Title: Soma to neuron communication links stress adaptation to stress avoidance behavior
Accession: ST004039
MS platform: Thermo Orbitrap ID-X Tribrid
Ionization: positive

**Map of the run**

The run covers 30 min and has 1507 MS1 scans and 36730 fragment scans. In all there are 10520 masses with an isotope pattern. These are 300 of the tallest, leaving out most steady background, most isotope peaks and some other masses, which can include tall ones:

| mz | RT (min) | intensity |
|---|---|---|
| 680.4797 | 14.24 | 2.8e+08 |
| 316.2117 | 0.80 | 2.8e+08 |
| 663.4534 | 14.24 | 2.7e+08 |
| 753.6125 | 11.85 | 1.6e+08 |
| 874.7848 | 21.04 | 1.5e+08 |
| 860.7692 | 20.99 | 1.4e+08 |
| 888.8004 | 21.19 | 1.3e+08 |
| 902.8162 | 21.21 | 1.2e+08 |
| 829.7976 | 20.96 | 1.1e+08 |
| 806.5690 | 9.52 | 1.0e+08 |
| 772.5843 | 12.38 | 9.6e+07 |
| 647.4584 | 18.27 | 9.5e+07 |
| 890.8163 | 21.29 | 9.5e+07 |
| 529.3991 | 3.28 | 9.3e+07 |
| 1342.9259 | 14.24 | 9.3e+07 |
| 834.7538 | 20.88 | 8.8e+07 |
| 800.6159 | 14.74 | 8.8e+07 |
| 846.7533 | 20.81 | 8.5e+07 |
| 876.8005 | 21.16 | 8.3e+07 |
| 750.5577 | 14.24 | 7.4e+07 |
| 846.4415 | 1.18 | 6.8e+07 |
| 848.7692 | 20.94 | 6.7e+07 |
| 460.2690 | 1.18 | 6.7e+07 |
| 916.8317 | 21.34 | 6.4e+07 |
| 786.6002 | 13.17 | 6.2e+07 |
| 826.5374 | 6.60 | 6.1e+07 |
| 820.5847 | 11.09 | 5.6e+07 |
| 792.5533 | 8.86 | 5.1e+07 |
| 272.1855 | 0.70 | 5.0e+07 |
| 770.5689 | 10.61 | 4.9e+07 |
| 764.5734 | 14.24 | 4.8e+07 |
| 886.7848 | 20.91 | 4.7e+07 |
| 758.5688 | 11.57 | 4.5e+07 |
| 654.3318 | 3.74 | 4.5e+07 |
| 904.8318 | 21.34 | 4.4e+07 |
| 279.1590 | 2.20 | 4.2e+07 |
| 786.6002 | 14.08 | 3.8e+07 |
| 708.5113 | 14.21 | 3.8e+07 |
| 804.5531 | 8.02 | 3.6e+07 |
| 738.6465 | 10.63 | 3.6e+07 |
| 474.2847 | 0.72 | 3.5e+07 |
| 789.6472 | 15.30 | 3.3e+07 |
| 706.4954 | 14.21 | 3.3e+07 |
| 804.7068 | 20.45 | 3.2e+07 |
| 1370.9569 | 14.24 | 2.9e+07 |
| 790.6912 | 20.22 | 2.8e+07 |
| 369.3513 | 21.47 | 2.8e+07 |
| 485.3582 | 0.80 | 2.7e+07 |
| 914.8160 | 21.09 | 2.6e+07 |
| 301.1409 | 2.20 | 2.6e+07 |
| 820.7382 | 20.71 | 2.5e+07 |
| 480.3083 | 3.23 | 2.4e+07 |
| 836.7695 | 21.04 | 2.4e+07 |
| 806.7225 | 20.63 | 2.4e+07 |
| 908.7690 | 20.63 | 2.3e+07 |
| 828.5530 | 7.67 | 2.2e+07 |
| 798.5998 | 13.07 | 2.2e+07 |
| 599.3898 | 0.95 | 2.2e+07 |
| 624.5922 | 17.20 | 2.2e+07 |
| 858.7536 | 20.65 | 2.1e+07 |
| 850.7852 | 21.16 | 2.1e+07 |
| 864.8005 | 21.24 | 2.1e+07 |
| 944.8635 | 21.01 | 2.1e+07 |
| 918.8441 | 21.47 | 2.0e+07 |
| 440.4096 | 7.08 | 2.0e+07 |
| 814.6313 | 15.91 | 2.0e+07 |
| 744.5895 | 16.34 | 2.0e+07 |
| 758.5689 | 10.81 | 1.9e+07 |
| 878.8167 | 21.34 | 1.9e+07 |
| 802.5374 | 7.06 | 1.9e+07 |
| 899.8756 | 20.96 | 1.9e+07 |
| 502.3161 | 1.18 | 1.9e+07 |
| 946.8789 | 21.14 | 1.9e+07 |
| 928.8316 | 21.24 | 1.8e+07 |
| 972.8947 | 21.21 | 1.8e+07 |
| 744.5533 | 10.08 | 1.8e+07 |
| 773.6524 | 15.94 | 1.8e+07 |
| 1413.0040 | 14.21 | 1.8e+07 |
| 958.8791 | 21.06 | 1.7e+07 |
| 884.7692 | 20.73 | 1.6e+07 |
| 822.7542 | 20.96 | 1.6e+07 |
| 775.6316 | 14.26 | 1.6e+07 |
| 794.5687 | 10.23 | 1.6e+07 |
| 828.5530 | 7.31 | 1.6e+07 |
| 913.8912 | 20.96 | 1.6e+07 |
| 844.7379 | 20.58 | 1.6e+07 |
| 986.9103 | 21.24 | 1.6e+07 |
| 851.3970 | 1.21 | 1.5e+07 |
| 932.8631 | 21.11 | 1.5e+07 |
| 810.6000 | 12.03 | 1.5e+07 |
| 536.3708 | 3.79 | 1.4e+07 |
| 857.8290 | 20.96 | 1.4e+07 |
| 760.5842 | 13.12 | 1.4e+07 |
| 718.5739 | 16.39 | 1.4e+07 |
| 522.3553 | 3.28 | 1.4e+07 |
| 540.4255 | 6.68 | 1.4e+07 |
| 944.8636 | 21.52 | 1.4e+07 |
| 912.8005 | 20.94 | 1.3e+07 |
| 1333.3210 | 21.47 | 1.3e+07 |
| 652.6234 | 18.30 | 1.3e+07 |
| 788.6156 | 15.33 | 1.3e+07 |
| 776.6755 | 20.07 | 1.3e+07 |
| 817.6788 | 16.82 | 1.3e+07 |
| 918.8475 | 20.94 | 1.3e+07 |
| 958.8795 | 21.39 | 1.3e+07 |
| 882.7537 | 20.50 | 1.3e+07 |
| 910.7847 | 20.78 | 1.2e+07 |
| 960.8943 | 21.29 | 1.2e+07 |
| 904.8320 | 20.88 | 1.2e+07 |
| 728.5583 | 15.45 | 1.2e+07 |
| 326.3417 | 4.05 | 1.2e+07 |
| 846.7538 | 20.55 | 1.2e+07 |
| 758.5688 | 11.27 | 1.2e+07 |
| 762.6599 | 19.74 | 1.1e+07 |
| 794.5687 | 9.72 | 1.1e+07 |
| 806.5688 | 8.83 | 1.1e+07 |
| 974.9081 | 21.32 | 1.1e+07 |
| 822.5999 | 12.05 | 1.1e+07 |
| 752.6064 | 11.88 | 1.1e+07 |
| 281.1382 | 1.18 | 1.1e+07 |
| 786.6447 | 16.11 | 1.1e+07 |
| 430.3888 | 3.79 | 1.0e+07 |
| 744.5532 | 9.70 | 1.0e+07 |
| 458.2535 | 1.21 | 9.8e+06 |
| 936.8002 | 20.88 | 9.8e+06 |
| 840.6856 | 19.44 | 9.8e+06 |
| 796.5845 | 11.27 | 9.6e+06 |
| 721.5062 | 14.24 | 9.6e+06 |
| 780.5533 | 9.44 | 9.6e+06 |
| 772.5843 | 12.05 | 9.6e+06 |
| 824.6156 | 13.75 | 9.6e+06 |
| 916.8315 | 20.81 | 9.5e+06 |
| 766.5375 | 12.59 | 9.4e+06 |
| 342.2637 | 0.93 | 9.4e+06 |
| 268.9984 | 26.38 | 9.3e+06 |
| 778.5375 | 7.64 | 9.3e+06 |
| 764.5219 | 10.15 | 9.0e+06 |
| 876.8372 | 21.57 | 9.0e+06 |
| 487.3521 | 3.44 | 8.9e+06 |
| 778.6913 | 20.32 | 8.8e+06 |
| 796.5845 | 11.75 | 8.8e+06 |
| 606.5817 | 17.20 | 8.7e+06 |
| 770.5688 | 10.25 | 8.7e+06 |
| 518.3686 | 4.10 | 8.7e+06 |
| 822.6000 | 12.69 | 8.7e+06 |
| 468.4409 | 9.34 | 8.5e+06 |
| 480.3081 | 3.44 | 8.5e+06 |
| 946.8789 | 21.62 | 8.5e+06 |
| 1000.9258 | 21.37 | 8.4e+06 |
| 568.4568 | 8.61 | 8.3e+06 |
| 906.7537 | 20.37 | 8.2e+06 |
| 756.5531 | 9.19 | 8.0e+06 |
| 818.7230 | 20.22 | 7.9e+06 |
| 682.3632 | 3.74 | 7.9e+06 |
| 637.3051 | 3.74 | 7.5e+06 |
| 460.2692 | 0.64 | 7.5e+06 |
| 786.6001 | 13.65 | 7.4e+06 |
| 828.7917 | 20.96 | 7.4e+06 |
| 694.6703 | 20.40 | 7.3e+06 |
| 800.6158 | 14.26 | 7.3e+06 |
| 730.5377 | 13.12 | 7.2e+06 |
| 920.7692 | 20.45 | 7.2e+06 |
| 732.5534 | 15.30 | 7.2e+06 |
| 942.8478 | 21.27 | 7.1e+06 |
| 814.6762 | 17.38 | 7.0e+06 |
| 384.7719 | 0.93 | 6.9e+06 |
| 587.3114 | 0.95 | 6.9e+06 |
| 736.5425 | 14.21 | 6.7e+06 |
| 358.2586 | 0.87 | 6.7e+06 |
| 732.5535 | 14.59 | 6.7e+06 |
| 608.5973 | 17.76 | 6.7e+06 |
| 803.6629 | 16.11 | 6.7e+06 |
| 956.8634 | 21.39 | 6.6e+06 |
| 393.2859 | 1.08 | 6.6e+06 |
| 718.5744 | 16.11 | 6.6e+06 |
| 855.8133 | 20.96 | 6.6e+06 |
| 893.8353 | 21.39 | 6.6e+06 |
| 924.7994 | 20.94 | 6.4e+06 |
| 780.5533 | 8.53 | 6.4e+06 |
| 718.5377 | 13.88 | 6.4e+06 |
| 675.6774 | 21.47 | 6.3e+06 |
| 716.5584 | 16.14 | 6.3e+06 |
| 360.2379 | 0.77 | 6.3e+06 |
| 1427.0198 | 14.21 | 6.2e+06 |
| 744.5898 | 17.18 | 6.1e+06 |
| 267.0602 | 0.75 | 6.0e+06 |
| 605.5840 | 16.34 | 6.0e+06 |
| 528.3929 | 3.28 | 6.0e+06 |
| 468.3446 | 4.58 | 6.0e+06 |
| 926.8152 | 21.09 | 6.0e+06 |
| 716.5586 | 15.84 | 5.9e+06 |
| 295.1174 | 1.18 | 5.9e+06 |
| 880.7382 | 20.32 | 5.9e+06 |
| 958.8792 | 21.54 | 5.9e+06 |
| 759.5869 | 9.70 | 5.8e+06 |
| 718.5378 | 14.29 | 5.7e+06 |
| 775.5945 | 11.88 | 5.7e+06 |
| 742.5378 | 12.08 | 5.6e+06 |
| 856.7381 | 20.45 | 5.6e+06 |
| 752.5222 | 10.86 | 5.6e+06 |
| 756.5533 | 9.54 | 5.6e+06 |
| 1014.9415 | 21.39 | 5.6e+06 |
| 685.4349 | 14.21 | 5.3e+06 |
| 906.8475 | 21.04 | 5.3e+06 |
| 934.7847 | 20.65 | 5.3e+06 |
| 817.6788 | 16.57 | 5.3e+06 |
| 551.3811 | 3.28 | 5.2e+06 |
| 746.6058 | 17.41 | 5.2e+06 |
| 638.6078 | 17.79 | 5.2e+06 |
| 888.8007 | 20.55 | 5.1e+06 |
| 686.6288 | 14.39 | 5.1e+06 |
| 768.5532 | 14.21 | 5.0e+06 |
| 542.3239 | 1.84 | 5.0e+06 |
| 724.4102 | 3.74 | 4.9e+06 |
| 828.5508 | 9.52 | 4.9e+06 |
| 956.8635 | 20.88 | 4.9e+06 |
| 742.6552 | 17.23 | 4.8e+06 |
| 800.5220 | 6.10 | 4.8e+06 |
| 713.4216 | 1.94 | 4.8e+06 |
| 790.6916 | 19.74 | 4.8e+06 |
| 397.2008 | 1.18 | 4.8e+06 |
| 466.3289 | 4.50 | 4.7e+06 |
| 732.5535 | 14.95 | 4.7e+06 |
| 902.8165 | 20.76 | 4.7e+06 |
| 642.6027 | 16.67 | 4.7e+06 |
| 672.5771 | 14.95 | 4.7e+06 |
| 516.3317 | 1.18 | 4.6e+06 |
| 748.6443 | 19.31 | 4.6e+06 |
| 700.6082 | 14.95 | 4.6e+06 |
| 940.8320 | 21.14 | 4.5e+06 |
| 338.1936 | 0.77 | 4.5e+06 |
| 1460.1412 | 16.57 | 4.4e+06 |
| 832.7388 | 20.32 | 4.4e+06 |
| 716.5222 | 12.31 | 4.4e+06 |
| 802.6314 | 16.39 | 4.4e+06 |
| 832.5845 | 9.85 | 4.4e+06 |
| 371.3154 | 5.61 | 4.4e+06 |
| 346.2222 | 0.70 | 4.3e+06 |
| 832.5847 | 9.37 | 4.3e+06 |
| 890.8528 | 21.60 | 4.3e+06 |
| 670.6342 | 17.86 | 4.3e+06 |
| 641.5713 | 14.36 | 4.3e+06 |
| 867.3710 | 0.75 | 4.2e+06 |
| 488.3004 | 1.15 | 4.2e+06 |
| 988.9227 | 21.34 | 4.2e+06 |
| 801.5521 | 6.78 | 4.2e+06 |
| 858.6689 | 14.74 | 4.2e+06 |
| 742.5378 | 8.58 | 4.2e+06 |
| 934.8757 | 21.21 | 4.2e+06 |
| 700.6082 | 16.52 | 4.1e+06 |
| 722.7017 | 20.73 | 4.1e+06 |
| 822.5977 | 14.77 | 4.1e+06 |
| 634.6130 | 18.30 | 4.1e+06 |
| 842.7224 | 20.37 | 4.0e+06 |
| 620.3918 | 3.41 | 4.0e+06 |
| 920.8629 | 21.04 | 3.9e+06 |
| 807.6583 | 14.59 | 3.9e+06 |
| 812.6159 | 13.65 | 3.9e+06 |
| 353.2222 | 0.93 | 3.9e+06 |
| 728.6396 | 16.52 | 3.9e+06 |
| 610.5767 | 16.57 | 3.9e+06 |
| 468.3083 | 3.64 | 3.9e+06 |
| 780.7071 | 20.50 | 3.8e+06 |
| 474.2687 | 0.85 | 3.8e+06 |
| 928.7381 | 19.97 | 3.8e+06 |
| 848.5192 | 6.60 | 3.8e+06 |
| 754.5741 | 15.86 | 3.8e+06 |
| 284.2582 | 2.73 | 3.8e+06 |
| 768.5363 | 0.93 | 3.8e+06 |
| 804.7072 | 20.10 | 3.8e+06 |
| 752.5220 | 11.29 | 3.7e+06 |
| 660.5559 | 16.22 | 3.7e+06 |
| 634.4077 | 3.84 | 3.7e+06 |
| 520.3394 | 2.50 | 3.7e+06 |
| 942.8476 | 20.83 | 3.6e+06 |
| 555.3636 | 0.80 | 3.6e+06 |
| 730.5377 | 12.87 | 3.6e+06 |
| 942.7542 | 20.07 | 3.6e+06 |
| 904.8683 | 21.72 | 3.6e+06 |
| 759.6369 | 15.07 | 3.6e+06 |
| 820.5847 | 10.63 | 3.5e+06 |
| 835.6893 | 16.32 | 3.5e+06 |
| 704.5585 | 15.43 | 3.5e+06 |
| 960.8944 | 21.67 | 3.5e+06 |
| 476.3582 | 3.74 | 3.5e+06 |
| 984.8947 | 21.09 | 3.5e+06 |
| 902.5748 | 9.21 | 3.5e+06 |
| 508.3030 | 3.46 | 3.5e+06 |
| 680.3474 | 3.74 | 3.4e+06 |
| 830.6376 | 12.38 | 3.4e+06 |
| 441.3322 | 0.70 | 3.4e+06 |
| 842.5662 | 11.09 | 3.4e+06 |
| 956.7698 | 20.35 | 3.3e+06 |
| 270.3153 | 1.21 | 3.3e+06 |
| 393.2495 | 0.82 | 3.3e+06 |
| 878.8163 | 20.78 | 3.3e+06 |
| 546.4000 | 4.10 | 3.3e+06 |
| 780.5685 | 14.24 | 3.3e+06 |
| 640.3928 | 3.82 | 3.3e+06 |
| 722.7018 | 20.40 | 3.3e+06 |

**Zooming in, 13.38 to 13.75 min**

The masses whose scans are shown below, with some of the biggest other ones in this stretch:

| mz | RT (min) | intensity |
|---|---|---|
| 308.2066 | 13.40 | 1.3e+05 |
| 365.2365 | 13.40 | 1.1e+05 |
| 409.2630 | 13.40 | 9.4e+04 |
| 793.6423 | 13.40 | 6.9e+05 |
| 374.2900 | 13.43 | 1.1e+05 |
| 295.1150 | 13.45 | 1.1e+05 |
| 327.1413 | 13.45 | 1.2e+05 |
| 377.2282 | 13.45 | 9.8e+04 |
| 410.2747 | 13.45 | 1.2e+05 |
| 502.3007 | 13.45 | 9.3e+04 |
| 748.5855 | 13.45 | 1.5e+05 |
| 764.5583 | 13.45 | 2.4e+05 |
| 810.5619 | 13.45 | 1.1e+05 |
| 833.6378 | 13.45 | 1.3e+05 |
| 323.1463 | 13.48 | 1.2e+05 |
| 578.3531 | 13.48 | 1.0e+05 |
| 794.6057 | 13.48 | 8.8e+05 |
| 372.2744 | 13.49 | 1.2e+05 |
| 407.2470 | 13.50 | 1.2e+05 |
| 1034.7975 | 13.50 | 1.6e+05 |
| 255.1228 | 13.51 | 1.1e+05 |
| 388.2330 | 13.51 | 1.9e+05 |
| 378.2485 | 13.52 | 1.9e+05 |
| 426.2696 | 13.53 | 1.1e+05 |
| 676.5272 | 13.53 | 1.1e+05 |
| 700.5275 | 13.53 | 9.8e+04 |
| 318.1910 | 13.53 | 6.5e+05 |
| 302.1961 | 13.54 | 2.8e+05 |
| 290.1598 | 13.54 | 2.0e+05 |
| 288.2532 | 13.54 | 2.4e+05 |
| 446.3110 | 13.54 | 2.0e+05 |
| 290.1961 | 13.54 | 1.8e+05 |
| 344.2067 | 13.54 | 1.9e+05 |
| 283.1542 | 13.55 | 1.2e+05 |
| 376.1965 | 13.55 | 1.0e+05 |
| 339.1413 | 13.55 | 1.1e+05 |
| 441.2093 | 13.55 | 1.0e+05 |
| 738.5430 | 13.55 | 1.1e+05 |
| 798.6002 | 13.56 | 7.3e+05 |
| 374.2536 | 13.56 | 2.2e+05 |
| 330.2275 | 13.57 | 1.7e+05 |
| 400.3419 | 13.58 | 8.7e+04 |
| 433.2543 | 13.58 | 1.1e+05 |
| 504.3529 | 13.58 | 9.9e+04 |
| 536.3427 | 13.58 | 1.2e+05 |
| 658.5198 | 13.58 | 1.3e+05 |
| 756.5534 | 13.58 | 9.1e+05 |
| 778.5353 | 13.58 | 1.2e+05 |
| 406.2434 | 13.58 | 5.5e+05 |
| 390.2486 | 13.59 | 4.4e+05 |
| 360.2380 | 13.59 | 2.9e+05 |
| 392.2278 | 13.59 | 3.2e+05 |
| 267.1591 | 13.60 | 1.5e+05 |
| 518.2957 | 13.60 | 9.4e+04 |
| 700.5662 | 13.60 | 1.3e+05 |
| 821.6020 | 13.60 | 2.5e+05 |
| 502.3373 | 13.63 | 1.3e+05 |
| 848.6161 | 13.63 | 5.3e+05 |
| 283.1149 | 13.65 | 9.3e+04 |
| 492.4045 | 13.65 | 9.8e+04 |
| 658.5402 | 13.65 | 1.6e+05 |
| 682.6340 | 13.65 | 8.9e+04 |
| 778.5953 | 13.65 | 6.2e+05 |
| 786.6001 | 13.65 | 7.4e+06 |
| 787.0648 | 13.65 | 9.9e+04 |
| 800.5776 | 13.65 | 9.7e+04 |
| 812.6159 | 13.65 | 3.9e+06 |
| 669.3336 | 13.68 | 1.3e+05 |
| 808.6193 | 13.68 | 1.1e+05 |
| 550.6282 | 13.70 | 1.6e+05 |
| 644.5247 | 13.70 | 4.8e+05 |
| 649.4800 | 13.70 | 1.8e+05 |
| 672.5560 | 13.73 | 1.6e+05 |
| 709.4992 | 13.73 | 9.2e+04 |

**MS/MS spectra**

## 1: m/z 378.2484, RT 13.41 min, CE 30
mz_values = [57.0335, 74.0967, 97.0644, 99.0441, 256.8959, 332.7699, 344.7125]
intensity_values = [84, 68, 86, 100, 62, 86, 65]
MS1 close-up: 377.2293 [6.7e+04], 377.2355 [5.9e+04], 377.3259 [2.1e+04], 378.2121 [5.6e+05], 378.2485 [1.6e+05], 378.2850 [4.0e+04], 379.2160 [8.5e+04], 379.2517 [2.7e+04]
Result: Ion formula C18H36NO7+; adduct and structure open. A better scan would help confirm this. (p = 0.92) The spectrum may be mixed.
Peak formulas, by exact mass: m/z 57.0335 C3H5O+; m/z 74.0967 C4H12N+; m/z 97.0644 C6H9O+; m/z 99.0441 C5H7O2+

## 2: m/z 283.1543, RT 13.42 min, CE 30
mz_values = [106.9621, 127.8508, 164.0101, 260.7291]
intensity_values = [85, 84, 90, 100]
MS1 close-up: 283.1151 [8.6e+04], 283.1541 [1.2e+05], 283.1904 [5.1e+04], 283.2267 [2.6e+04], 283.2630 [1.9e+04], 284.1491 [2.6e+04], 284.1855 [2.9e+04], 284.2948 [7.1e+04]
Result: Best ion formula, uncertain: C15H23O5+. A better scan would help confirm this. Much of the strong signal is not assigned to this ion. The spectrum may be mixed.

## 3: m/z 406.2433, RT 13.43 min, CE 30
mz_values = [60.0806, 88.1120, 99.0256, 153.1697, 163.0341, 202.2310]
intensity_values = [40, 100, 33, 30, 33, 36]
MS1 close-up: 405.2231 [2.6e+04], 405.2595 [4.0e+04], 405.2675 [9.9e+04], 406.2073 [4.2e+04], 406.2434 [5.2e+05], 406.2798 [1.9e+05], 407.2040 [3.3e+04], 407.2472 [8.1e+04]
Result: Best ion formula, uncertain: C19H36NO8+. A better scan would help confirm this. (p = 0.87).
Peak formulas, by exact mass: m/z 60.0806 C3H10N+; m/z 88.1120 C5H14N+

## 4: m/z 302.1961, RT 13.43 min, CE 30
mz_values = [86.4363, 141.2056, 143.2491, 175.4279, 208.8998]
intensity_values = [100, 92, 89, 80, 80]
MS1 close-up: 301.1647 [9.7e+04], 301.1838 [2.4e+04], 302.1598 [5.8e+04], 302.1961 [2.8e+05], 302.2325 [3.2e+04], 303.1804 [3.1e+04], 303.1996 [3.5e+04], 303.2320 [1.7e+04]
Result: Best ion formula, uncertain: C15H28NO5+. A better scan would help confirm this. Much of the strong signal is not assigned to this ion.

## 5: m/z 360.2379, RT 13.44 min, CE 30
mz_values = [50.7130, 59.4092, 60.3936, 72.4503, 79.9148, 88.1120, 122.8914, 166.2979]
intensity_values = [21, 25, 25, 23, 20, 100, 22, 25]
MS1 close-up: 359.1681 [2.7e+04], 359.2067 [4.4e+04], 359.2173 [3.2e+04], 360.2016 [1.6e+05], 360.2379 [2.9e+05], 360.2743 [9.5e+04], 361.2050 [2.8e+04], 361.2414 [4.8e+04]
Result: Best ion formula, uncertain: C18H34NO6+. A better scan would help confirm this. Much of the strong signal is not assigned to this ion. The spectrum may be mixed.

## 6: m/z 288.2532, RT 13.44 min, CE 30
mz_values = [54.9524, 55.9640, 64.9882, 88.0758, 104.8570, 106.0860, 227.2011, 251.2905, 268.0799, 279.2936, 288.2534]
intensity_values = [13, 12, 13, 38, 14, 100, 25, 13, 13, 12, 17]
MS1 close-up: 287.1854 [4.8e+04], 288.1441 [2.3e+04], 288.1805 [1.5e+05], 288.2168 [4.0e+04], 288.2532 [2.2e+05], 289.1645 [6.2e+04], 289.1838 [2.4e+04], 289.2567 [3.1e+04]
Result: Ion formula C16H34NO3+; adduct and structure open. A better scan would help confirm this. (p = 0.98) The spectrum may be mixed.
Peak formulas, by exact mass: m/z 88.0758 C4H10NO+; m/z 106.0860 C4H12NO2+; m/z 227.2011 C14H27O2+; m/z 288.2534 C16H34NO3+ (precursor)
Ranked candidates for C16H33NO3 [M+H]+: Lauryl diethanolamide, CCCCCCCCCCCC(=O)N(CCO)CCO: 29%; something else: 71%

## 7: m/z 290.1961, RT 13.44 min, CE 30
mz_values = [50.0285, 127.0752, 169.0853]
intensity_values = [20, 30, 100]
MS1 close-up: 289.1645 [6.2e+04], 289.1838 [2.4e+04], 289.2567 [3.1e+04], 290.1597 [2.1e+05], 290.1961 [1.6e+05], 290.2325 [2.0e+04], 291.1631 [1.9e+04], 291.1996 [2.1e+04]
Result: Best ion formula, uncertain: C14H28NO5+. A better scan would help confirm this. Much of the strong signal is not assigned to this ion. The spectrum may be mixed.

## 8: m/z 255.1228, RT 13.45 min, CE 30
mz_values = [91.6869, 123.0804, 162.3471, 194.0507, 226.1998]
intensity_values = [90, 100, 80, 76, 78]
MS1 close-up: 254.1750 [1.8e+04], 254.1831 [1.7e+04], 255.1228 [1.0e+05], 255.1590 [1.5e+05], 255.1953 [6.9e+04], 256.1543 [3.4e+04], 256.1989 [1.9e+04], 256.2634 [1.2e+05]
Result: Best ion formula, uncertain: C13H19O5+. A better scan would help confirm this. Much of the strong signal is not assigned to this ion. The spectrum may be mixed.

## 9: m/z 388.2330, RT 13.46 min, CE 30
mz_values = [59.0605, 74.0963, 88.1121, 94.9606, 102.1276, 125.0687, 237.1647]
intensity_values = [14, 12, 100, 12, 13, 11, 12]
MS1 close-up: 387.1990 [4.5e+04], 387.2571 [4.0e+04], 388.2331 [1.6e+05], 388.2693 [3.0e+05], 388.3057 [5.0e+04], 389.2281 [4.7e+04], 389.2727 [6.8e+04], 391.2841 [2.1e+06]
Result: Best ion formula, uncertain: C19H34NO7+. Another ion of the same compound would help confirm this. (p = 0.84) The spectrum may be mixed.
Peak formulas, by exact mass: m/z 74.0963 C4H12N+; m/z 88.1121 C5H14N+; m/z 102.1276 C6H16N+

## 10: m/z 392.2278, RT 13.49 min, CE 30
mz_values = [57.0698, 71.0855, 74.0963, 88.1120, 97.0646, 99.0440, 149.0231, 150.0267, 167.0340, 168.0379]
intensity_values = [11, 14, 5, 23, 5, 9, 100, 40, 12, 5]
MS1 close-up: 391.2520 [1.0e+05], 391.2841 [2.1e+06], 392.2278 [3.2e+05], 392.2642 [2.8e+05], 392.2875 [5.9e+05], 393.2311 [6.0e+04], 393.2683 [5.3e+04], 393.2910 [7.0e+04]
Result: Best ion formula, uncertain: C18H34NO8+. Another ion of the same compound would help confirm this. (p = 0.70) The spectrum may be mixed.
Peak formulas, by exact mass: m/z 57.0698 C4H9+; m/z 71.0855 C5H11+; m/z 74.0963 C4H12N+; m/z 88.1120 C5H14N+; m/z 97.0646 C6H9O+; m/z 99.0440 C5H7O2+; m/z 149.0231 C8H5O3+; m/z 167.0340 C8H7O4+

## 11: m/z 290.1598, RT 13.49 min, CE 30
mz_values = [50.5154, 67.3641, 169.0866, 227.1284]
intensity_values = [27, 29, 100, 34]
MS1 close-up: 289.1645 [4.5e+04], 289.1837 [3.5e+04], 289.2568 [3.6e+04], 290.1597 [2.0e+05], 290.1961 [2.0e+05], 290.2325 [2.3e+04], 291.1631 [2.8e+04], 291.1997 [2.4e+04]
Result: Likely formula C13H20O6 ([M+NH4]+, ion C13H24NO6+). A better scan would help confirm this. (p = 0.79) The spectrum may be mixed.
Peak formulas, by exact mass: m/z 169.0866 C9H13O3+

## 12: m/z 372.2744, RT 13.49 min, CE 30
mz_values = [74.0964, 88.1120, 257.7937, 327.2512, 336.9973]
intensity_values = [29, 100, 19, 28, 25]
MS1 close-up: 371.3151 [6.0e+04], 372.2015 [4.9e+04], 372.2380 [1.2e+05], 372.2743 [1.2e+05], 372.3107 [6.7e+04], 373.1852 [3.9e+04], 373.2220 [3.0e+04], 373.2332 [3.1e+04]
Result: Best ion formula, uncertain: C20H38NO5+. (p = 0.89) The spectrum may be mixed.
Peak formulas, by exact mass: m/z 74.0964 C4H12N+; m/z 88.1120 C5H14N+

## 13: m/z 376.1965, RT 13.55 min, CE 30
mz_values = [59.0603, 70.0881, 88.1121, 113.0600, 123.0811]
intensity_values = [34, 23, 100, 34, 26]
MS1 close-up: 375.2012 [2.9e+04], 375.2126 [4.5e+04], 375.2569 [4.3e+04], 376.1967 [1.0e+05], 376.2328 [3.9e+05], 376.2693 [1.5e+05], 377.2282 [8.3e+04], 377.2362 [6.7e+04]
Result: Small ions: 113.0600 C6H9O2+, 88.1121 C5H14N+, 59.0603 C2H7N2+. The spectrum may be mixed.

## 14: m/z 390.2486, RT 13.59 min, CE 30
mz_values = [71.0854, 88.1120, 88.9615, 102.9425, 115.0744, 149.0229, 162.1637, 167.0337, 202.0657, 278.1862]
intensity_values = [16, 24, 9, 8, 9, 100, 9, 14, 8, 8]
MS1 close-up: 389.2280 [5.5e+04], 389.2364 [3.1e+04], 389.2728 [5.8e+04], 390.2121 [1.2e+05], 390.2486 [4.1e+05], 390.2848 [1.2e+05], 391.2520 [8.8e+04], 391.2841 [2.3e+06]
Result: Small ions: 88.1120 C5H14N+, 71.0854 C5H11+.

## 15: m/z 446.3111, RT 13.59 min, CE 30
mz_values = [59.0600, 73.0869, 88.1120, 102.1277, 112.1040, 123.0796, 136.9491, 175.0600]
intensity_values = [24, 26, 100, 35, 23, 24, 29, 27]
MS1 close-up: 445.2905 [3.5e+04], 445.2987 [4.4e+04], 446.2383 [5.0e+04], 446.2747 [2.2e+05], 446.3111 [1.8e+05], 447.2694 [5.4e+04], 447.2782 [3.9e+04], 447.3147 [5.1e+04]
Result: Ranked ion formulas (unconfirmed): C23H44NO7+ 0.54. Assuming C23H44NO7+: fragments: 175.0600 C7H11O5+, 123.0796 C8H11O+, 102.1277 C6H16N+, 88.1120 C5H14N+. The spectrum may be mixed.

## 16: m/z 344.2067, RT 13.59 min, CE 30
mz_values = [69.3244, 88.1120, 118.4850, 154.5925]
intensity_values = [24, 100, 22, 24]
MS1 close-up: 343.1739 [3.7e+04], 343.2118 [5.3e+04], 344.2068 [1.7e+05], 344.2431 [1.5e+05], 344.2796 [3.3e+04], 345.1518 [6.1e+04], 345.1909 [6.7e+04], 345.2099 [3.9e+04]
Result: Best ion formula, uncertain: C17H30NO6+. Another ion of the same compound would help confirm this. (p = 0.81) The spectrum may be mixed.
Peak formulas, by exact mass: m/z 88.1120 C5H14N+

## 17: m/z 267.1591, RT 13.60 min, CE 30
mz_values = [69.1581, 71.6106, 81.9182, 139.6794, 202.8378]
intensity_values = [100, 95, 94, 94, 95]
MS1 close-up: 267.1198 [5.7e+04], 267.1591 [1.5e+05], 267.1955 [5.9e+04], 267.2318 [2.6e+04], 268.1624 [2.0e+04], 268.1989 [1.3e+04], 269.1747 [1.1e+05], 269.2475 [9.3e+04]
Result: Best ion formula, uncertain: C15H23O4+. A better scan would help confirm this. Much of the strong signal is not assigned to this ion.

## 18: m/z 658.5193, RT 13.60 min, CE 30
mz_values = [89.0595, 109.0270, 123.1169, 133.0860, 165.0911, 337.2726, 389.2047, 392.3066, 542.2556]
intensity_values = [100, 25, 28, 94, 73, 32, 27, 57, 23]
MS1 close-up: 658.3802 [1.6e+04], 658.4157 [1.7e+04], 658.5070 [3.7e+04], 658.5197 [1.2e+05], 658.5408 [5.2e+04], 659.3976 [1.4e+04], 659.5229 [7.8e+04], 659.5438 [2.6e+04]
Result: Small ions: 165.0911 C10H13O2+, 133.0860 C6H13O3+, 123.1169 C9H15+, 89.0595 C4H9O2+.

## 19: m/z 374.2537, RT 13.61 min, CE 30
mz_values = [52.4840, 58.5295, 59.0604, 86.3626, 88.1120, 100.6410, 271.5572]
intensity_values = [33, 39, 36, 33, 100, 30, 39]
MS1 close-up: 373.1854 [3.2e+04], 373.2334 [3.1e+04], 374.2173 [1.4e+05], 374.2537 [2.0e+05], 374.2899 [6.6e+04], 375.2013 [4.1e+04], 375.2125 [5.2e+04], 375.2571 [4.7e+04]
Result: Best ion formula, uncertain: C19H36NO6+. A better scan would help confirm this. Much of the strong signal is not assigned to this ion. The spectrum may be mixed.

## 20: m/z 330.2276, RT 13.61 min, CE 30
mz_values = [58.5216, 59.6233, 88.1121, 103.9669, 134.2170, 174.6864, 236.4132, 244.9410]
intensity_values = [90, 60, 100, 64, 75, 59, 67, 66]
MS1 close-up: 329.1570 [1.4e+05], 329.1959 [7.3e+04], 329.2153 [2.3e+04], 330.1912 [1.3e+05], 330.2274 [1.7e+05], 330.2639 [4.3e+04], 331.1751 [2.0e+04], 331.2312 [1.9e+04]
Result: Best ion formula, uncertain: C17H32NO5+. A better scan would help confirm this. Much of the strong signal is not assigned to this ion. The spectrum may be mixed.

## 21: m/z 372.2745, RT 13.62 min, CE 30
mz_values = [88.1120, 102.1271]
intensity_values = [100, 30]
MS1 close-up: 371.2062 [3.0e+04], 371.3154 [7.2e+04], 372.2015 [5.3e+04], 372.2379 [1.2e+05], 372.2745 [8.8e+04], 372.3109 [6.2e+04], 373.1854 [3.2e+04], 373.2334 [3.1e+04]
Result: Best ion formula, uncertain: C20H38NO5+. (p = 0.62) The spectrum may be mixed.
Peak formulas, by exact mass: m/z 88.1120 C5H14N+; m/z 102.1271 C6H16N+

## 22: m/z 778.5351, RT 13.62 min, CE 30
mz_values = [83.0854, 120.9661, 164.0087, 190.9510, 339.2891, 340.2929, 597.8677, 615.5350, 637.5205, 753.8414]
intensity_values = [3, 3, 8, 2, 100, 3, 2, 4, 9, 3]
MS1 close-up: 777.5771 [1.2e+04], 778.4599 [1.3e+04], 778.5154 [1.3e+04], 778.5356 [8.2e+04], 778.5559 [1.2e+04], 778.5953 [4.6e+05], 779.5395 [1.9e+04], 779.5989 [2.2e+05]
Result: Best ion formula, uncertain: C42H78NNaO8P+. The spectrum may be mixed.
Peak formulas, by exact mass: m/z 164.0087 C2H8NNaO4P+; m/z 339.2891 C21H39O3+

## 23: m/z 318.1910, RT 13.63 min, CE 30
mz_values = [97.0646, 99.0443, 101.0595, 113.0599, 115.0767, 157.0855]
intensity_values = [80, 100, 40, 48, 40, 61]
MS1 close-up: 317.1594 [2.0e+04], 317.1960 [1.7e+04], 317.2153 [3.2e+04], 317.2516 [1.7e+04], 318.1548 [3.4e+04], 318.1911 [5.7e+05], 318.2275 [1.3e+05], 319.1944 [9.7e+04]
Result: Likely formula C15H24O6 ([M+NH4]+, ion C15H28NO6+). (p = 0.91).
Peak formulas, by exact mass: m/z 97.0646 C6H9O+; m/z 99.0443 C5H7O2+; m/z 101.0595 C5H9O2+; m/z 113.0599 C6H9O2+; m/z 157.0855 C8H13O3+

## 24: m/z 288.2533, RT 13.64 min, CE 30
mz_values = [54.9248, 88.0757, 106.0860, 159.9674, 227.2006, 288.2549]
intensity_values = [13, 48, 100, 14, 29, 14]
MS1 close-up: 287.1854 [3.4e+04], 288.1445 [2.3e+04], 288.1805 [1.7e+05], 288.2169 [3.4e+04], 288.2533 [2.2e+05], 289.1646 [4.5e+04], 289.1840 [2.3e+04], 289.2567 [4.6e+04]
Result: [M+H]+ of C16H33NO3: Lauryl diethanolamide, CCCCCCCCCCCC(=O)N(CCO)CCO, or an isomer much like it. (p = 0.98). Likely class: Fatty Acyls.
Peak formulas, by exact mass: m/z 88.0757 C4H10NO+; m/z 106.0860 C4H12NO2+; m/z 227.2006 C14H27O2+; m/z 288.2549 C16H34NO3+ (precursor)
Ranked candidates for C16H33NO3 [M+H]+: Lauryl diethanolamide, CCCCCCCCCCCC(=O)N(CCO)CCO: 16%; something else: 84%

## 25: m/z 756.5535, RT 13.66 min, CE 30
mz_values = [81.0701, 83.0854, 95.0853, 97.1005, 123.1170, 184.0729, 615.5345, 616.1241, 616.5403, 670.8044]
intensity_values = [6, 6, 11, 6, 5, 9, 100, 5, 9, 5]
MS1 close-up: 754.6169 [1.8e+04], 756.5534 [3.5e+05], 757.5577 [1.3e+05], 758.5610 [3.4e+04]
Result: Ion formula C42H79NO8P+; adduct and structure open. (p = 1.00). Likely class: Glycerophospholipids.
Peak formulas, by exact mass: m/z 81.0701 C6H9+; m/z 83.0854 C6H11+; m/z 95.0853 C7H11+; m/z 97.1005 C7H13+; m/z 123.1170 C9H15+; m/z 184.0729 C5H15NO4P+; m/z 615.5345 C40H71O4+

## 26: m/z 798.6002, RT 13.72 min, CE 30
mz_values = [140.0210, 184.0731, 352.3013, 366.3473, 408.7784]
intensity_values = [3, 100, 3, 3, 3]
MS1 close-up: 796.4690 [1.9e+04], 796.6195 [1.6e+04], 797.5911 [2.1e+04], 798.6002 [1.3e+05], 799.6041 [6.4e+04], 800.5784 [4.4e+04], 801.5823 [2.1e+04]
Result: Ion formula C45H85NO8P+; adduct and structure open. (p = 0.95). Likely class: Glycerophospholipids.
Peak formulas, by exact mass: m/z 184.0731 C5H15NO4P+

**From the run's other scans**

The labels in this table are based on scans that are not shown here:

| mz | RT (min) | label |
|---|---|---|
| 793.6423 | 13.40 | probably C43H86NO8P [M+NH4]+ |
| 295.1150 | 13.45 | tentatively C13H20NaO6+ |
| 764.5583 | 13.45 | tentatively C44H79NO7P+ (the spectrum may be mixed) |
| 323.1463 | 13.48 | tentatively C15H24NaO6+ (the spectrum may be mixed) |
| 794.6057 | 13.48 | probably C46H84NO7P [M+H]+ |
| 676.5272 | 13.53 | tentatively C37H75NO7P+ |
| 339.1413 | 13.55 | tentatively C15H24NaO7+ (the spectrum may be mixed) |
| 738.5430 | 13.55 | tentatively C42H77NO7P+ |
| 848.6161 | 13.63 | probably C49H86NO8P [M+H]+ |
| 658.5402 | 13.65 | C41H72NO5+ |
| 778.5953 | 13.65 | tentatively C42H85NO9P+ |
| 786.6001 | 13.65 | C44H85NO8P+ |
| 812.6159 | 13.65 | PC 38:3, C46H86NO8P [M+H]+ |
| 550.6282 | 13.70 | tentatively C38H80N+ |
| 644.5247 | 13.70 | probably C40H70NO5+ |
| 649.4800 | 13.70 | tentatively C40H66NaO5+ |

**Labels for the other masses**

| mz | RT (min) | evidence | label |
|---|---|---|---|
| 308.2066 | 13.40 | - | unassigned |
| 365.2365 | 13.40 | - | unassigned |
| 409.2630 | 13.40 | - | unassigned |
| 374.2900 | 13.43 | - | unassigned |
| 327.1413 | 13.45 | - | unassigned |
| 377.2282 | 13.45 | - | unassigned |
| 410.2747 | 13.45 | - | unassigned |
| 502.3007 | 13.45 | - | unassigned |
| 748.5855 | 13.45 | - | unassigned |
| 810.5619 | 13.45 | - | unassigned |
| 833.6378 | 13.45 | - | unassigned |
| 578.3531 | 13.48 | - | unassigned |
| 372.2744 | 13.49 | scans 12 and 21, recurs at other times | tentatively C20H38NO5+ (the spectrum may be mixed) (perhaps background, or a peak's tail) |
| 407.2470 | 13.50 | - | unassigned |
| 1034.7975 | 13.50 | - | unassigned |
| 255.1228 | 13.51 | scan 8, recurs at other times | tentatively C13H19O5+ (the spectrum may be mixed) (perhaps background, or a peak's tail) |
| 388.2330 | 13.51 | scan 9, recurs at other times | tentatively C19H34NO7+ (the spectrum may be mixed) (perhaps background, or a peak's tail) |
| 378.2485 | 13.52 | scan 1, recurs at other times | probably C18H36NO7+ (the spectrum may be mixed) (perhaps background, or a peak's tail) |
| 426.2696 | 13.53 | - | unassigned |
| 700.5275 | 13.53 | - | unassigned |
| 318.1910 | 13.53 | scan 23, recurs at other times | probably C15H24O6 [M+NH4]+ (perhaps background, or a peak's tail) |
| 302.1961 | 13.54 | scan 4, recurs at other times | tentatively C15H28NO5+ (the spectrum may be mixed) (perhaps background, or a peak's tail) |
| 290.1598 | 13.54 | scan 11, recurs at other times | probably C13H20O6 [M+NH4]+ (the spectrum may be mixed) (perhaps background, or a peak's tail) |
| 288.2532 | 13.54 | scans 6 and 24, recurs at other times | Lauryl diethanolamide or an isomer, C16H33NO3 [M+H]+, usually a lab contaminant (perhaps background, or a peak's tail) |
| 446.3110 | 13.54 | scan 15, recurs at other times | unassigned (perhaps background, or a peak's tail) |
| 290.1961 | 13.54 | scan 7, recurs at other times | tentatively C14H28NO5+ (the spectrum may be mixed) (perhaps background, or a peak's tail) |
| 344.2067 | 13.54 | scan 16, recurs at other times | tentatively C17H30NO6+ (the spectrum may be mixed) (perhaps background, or a peak's tail) |
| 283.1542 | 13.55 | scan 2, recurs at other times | tentatively C15H23O5+ (the spectrum may be mixed) (perhaps background, or a peak's tail) |
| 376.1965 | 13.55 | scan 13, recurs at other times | unassigned (perhaps background, or a peak's tail) |
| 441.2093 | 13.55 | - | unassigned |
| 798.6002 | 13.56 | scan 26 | C45H85NO8P+ |
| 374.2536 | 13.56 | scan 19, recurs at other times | tentatively C19H36NO6+ (the spectrum may be mixed) (perhaps background, or a peak's tail) |
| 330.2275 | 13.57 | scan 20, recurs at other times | tentatively C17H32NO5+ (the spectrum may be mixed) (perhaps background, or a peak's tail) |
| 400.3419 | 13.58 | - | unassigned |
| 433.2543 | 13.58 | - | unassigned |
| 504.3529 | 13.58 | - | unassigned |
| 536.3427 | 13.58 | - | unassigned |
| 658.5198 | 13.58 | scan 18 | unassigned |
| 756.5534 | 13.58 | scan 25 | C42H79NO8P+ |
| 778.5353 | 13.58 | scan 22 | tentatively C42H78NNaO8P+ (the spectrum may be mixed) |
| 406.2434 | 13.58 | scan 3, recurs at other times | tentatively C19H36NO8+ (perhaps background, or a peak's tail) |
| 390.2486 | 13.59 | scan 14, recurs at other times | unassigned (perhaps background, or a peak's tail) |
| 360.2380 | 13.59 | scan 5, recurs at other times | tentatively C18H34NO6+ (the spectrum may be mixed) (perhaps background, or a peak's tail) |
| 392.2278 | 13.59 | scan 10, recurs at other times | tentatively C18H34NO8+ (the spectrum may be mixed) (perhaps background, or a peak's tail) |
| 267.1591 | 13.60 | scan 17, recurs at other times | tentatively C15H23O4+ (the spectrum may be mixed) (perhaps background, or a peak's tail) |
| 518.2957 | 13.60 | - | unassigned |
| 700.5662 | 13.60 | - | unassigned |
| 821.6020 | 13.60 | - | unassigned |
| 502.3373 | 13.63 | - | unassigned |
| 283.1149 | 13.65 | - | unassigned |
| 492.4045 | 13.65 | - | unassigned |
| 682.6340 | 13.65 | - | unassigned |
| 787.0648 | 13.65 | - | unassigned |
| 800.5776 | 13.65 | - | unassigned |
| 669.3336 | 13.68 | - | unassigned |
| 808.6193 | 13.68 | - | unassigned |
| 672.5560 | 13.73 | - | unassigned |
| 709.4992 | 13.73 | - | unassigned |